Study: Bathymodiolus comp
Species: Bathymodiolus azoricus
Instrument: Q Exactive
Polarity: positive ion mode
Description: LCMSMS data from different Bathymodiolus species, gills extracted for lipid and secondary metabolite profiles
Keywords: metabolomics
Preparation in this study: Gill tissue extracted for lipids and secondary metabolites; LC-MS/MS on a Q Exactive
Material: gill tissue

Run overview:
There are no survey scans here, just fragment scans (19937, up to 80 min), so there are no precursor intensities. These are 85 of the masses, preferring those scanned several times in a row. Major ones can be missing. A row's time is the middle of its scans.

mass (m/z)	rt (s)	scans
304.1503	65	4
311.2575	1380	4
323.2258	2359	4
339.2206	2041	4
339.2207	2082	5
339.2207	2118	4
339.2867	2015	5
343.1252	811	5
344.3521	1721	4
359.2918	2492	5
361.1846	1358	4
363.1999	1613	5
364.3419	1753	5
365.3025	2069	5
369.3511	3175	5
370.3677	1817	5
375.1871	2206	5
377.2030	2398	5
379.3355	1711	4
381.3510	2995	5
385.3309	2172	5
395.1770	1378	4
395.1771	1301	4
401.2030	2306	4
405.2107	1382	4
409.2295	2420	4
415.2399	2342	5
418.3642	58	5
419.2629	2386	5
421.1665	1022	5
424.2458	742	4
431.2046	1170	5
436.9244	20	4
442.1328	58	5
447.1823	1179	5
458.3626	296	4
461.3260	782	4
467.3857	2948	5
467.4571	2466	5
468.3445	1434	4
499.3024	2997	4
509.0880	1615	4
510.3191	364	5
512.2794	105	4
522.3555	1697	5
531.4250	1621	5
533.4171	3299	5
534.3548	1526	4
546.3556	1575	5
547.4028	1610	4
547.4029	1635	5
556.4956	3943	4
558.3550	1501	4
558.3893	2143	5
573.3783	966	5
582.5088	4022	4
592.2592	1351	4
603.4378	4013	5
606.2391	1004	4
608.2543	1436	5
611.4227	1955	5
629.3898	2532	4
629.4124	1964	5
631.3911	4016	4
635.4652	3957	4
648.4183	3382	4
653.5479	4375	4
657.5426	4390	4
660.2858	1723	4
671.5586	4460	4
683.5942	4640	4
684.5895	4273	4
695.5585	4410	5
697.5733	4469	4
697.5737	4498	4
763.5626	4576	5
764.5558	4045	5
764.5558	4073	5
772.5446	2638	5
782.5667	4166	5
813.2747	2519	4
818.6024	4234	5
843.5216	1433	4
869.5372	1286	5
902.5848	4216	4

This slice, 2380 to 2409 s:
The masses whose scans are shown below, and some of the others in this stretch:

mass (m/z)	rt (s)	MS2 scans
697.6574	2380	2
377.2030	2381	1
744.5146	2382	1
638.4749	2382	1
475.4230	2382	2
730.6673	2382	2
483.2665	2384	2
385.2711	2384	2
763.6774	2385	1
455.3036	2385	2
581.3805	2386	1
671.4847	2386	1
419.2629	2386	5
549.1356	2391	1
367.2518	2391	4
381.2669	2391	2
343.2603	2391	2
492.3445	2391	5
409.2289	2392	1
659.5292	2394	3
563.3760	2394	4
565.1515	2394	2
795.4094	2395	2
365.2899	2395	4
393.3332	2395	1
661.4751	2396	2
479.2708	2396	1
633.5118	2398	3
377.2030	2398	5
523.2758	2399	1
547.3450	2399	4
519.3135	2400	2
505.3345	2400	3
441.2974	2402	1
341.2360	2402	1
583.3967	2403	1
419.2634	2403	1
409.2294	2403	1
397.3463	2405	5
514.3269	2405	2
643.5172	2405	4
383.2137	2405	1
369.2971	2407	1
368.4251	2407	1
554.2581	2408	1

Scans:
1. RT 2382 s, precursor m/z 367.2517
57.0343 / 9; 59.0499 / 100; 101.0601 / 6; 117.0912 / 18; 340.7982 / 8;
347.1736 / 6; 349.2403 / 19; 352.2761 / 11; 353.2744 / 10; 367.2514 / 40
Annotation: Low-mass fragments fit 117.0912 C6H13O2+, 101.0601 C5H9O2+, 59.0499 C3H7O+, 57.0343 C3H5O+.

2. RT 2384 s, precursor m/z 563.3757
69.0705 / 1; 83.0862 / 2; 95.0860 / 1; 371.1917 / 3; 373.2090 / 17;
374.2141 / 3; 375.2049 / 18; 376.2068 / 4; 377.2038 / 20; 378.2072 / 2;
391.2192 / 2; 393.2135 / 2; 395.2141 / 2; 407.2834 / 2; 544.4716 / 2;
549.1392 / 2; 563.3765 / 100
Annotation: Composition C27H56NaO10+; not identified further. This ion alone may not settle the call.

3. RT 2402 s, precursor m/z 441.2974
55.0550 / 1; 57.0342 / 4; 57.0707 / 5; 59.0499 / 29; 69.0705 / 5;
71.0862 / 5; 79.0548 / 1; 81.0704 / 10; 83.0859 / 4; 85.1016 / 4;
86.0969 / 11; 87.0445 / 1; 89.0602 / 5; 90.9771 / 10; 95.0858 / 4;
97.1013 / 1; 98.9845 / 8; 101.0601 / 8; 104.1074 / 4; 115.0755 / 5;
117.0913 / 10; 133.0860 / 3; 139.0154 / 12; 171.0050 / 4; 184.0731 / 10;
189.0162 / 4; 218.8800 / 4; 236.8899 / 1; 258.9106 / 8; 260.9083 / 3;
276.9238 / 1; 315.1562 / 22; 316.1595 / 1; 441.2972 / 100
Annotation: Low-mass fragments fit 133.0860 C6H13O3+, 117.0913 C6H13O2+, 115.0755 C6H11O2+, 104.1074 C5H14NO+, 101.0601 C5H9O2+, 95.0858 C7H11+, 89.0602 C4H9O2+, 86.0969 C5H12N+, 85.1016 C6H13+, 83.0859 C6H11+, 81.0704 C6H9+, 79.0548 C6H7+, 71.0862 C5H11+, 69.0705 C5H9+, 59.0499 C3H7O+, 57.0342 C3H5O+. Often a marker: 89.0602 (polyethylene glycol unit); isomers are possible.

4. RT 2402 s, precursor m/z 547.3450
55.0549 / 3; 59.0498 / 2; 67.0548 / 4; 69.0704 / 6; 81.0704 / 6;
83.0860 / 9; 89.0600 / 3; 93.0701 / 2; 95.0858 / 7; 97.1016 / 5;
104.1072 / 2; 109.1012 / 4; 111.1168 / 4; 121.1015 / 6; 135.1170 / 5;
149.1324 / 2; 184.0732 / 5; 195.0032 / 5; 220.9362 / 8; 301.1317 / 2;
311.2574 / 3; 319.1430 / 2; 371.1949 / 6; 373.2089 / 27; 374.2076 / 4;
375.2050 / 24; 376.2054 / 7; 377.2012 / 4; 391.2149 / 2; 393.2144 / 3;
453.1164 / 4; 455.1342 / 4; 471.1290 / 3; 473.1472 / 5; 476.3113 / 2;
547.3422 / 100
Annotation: Low-mass fragments fit 149.1324 C11H17+, 135.1170 C10H15+, 121.1015 C9H13+, 111.1168 C8H15+, 109.1012 C8H13+, 104.1072 C5H14NO+, 97.1016 C7H13+, 95.0858 C7H11+, 93.0701 C7H9+, 89.0600 C4H9O2+, 83.0860 C6H11+, 81.0704 C6H9+, 69.0704 C5H9+, 67.0548 C5H7+, 59.0498 C3H7O+, 55.0549 C4H7+.

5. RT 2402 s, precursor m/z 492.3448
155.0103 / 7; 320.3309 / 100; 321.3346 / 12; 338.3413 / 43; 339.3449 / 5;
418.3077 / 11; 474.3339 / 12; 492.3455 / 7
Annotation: Likely the lipid LPE O-20:2 (C25H50NO6P, [M+H]+).
Fragment ions:
- m/z 155.0103 C3H8O5P+
- m/z 320.3309 C22H42N+ (C3H9O6P lost)
- m/z 418.3077 C22H45NO4P+ (C3H6O2 lost)
- m/z 474.3339 C25H49NO5P+ (H2O lost)
- m/z 492.3455 C25H51NO6P+ (precursor)

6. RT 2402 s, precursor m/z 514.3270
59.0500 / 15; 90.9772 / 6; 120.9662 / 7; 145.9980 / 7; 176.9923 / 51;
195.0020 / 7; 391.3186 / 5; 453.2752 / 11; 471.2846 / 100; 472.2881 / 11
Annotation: Likely the lipid LPE O-20:2 (C25H50NO6P, [M+Na]+).
Fragment ions:
- m/z 59.0500 C3H7O+
- m/z 145.9980 C2H6NNaO3P+
- m/z 176.9923 C3H7NaO5P+
- m/z 391.3186 C23H44NaO3+ (C2H6NO3P lost)
- m/z 453.2752 C23H43NaO5P+ (C2H7NO lost)
- m/z 471.2846 C23H45NaO6P+ (C2H5N lost)

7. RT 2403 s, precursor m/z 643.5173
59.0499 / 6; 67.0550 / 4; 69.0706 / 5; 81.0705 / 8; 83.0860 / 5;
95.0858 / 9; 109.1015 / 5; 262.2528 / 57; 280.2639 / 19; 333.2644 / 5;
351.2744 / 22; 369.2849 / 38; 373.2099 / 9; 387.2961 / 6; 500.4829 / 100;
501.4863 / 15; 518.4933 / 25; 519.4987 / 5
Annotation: [M+H]+ of C36H71N2O5P; a weak lead is CCCCCCCCCC=CCCC=CC(O)C(COP(=O)(O)CCN)NC(=O)CCCCCCCCCCCCCCC or something close to it.
Candidates for C36H71N2O5P [M+H]+, with the chance of each:
- CCCCCCCCCC=CCCC=CC(O)C(COP(=O)(O)CCN)NC(=O)CCCCCCCCCCCCCCC (37%)
- something else (63%)
Fragment ions:
- m/z 59.0499 C3H7O+
- m/z 67.0550 C5H7+
- m/z 69.0706 C5H9+
- m/z 81.0705 C6H9+
- m/z 83.0860 C6H11+
- m/z 95.0858 C7H11+
- m/z 109.1015 C8H13+
- m/z 262.2528 C18H32N+
- m/z 280.2639 C18H34NO+
- m/z 500.4829 C34H62NO+
- m/z 518.4933 C34H64NO2+ (C2H8NO3P lost)

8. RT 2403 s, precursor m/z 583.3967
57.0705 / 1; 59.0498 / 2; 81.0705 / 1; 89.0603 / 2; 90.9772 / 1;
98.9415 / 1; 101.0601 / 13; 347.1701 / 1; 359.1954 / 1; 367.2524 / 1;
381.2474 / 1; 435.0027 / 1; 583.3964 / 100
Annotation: Low-mass fragments fit 101.0601 C5H9O2+, 89.0603 C4H9O2+, 81.0705 C6H9+, 59.0498 C3H7O+, 57.0705 C4H9+.

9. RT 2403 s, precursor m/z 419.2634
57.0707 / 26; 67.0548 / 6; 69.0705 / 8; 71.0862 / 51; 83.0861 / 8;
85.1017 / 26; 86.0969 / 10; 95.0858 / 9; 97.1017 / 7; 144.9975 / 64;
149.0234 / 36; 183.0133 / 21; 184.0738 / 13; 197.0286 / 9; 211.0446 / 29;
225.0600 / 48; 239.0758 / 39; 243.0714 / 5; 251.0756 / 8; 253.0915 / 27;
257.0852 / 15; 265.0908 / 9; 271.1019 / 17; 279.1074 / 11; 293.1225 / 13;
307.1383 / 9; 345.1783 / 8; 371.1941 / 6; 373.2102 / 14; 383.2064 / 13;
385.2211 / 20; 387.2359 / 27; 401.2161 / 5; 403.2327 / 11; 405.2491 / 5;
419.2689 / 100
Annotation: Low-mass fragments fit 97.1017 C7H13+, 95.0858 C7H11+, 86.0969 C5H12N+, 85.1017 C6H13+, 83.0861 C6H11+, 71.0862 C5H11+, 69.0705 C5H9+, 67.0548 C5H7+.

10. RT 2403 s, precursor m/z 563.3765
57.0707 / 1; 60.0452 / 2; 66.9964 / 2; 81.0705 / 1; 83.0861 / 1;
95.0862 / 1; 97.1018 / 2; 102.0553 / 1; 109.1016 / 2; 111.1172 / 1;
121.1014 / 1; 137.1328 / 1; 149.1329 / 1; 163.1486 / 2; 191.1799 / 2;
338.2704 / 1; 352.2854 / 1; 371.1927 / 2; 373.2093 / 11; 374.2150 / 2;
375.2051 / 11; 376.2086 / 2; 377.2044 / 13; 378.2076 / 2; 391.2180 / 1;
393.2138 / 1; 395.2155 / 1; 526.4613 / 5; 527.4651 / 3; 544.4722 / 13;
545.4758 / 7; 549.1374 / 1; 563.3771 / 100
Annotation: Composition C27H56NaO10+; not identified further. This ion alone may not settle the call.

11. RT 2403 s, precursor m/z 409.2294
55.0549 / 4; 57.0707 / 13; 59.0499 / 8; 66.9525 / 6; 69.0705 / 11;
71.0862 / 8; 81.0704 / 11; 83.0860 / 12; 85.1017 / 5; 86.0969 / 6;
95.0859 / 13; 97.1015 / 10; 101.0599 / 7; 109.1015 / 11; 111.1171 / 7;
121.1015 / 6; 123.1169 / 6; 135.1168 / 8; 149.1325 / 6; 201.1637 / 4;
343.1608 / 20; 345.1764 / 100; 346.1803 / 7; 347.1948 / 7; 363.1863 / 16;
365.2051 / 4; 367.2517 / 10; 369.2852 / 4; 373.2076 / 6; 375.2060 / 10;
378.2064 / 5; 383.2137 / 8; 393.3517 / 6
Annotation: Low-mass fragments fit 149.1325 C11H17+, 135.1168 C10H15+, 123.1169 C9H15+, 121.1015 C9H13+, 111.1171 C8H15+, 109.1015 C8H13+, 101.0599 C5H9O2+, 97.1015 C7H13+, 95.0859 C7H11+, 86.0969 C5H12N+, 85.1017 C6H13+, 83.0860 C6H11+, 81.0704 C6H9+, 71.0862 C5H11+, 69.0705 C5H9+, 59.0499 C3H7O+.

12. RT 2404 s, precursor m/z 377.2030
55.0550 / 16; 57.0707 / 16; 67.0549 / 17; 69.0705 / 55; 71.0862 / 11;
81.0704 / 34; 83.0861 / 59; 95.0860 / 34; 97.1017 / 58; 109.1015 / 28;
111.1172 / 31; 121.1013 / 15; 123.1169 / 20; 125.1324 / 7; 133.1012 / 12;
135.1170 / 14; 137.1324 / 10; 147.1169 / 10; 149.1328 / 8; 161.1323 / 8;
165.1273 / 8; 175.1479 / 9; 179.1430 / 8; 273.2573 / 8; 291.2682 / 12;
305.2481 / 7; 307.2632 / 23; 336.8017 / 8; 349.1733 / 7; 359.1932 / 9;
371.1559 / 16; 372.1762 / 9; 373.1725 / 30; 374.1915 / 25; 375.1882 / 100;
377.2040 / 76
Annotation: Formula candidates: C24H26FN2O+, score 0.69; C15H29N4O7+, score 0.20. The first would be C24H25FN2O as [M+H]+. Under C24H26FN2O+: assigned product ions: 359.1932 C24H24FN2+, 349.1733 C22H22FN2O+, 179.1430 C12H19O+, 175.1479 C13H19+, 165.1273 C11H17O+, 161.1323 C12H17+, 149.1328 C11H17+, 147.1169 C11H15+, 137.1324 C10H17+, 135.1170 C10H15+, 133.1012 C10H13+, 125.1324 C9H17+, 123.1169 C9H15+, 121.1013 C9H13+, 111.1172 C8H15+, 109.1015 C8H13+, 97.1017 C7H13+, 95.0860 C7H11+, 83.0861 C6H11+, 81.0704 C6H9+, 71.0862 C5H11+, 69.0705 C5H9+, 67.0549 C5H7+, 57.0707 C4H9+, 55.0550 C4H7+.

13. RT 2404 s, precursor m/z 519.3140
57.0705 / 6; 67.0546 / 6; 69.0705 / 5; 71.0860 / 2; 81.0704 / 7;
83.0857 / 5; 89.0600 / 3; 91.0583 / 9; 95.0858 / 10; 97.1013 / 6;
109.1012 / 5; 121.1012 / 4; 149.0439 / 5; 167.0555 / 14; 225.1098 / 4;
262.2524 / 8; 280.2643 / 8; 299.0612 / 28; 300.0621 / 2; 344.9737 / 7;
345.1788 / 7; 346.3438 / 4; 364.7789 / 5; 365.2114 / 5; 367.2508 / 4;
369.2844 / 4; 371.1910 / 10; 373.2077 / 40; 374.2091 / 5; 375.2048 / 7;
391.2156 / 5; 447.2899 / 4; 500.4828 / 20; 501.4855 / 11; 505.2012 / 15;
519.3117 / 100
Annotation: Likely siloxane background ion. This scan alone may not settle the call.

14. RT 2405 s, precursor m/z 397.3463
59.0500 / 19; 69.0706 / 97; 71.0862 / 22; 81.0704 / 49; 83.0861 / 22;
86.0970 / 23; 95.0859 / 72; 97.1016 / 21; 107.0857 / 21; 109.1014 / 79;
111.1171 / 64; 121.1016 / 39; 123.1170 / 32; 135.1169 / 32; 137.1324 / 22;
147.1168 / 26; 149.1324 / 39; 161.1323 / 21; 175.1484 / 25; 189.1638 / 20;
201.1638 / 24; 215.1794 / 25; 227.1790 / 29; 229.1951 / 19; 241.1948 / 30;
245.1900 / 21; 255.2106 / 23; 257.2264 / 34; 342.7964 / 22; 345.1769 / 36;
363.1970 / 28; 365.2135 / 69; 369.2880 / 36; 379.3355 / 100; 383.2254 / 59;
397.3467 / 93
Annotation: Low-mass fragments fit 161.1323 C12H17+, 149.1324 C11H17+, 147.1168 C11H15+, 137.1324 C10H17+, 135.1169 C10H15+, 123.1170 C9H15+, 121.1016 C9H13+, 111.1171 C8H15+, 109.1014 C8H13+, 107.0857 C8H11+, 97.1016 C7H13+, 95.0859 C7H11+, 86.0970 C5H12N+, 83.0861 C6H11+, 81.0704 C6H9+, 71.0862 C5H11+, 69.0706 C5H9+. Often a marker: 86.0970 (leucine or isoleucine immonium); isomers are possible.

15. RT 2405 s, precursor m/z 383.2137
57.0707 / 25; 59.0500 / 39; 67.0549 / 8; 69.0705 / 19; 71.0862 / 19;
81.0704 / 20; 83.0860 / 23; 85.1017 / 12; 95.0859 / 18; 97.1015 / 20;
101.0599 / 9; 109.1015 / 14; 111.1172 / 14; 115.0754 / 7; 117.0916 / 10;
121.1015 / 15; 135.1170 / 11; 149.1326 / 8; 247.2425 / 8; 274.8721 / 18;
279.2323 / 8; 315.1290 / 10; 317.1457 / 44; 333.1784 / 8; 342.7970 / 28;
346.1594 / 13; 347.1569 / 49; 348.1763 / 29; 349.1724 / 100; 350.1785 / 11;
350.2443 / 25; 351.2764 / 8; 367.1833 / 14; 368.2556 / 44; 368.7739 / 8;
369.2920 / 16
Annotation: Low-mass fragments fit 149.1326 C11H17+, 135.1170 C10H15+, 121.1015 C9H13+, 117.0916 C6H13O2+, 115.0754 C6H11O2+, 111.1172 C8H15+, 109.1015 C8H13+, 101.0599 C5H9O2+, 97.1015 C7H13+, 95.0859 C7H11+, 85.1017 C6H13+, 83.0860 C6H11+, 81.0704 C6H9+, 71.0862 C5H11+, 69.0705 C5H9+, 67.0549 C5H7+.

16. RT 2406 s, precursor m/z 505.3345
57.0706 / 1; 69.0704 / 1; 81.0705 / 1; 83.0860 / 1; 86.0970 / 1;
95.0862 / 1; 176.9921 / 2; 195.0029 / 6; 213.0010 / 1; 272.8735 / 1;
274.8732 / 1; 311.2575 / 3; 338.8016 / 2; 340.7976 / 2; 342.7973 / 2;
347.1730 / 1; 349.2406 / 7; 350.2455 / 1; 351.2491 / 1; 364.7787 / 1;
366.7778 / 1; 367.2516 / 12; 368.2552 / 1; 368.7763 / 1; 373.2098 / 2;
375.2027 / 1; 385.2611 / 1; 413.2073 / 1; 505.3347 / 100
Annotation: Low-mass fragments fit 86.0970 C5H12N+, 83.0860 C6H11+, 81.0705 C6H9+, 69.0704 C5H9+.

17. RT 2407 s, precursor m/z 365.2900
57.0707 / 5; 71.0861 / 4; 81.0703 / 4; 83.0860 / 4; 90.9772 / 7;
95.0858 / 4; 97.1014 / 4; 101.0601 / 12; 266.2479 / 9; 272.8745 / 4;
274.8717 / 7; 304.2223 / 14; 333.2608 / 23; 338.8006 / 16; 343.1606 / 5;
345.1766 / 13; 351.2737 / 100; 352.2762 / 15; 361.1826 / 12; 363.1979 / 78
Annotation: Tentative composition C19H41O6+. The call may need more than this one scan.

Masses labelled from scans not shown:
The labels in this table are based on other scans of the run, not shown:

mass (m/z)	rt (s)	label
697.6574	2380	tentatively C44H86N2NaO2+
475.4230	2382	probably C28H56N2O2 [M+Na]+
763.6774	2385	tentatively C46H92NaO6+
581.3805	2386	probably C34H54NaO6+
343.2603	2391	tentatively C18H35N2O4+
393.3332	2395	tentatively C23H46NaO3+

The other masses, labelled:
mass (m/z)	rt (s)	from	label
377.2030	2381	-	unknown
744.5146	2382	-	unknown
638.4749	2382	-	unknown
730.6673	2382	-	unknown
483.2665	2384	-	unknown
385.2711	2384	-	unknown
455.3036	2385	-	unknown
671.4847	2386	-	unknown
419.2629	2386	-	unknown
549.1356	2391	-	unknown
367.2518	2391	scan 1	unknown
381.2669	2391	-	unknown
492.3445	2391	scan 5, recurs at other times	likely LPE O-20:2, C25H50NO6P [M+H]+ (perhaps background, or a peak's tail)
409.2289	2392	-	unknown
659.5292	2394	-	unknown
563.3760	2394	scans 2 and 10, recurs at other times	probably C27H56NaO10+ (perhaps background, or a peak's tail)
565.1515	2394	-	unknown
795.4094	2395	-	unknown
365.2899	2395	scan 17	tentatively C19H41O6+
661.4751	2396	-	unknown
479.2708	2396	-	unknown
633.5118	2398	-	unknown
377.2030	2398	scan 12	unknown
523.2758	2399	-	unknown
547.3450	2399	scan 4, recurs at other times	unknown (perhaps background, or a peak's tail)
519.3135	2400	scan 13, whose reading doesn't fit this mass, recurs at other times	unknown (perhaps background, or a peak's tail)
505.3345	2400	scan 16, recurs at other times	unknown (perhaps background, or a peak's tail)
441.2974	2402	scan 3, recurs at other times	unknown (perhaps background, or a peak's tail)
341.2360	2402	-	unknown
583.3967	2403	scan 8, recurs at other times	unknown (perhaps background, or a peak's tail)
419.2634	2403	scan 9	unknown
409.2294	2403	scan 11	unknown
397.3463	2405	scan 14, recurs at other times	unknown (perhaps background, or a peak's tail)
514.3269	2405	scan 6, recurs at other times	likely LPE O-20:2, C25H50NO6P [M+Na]+ (perhaps background, or a peak's tail)
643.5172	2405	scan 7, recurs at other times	tentatively CCCCCCCCCC=CCCC=CC(O)C(COP(=O)(O)CCN)NC(=O)CCCCCCCCCCCCCCC or an isomer, C36H71N2O5P [M+H]+ (perhaps background, or a peak's tail)
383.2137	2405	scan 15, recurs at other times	unknown (perhaps background, or a peak's tail)
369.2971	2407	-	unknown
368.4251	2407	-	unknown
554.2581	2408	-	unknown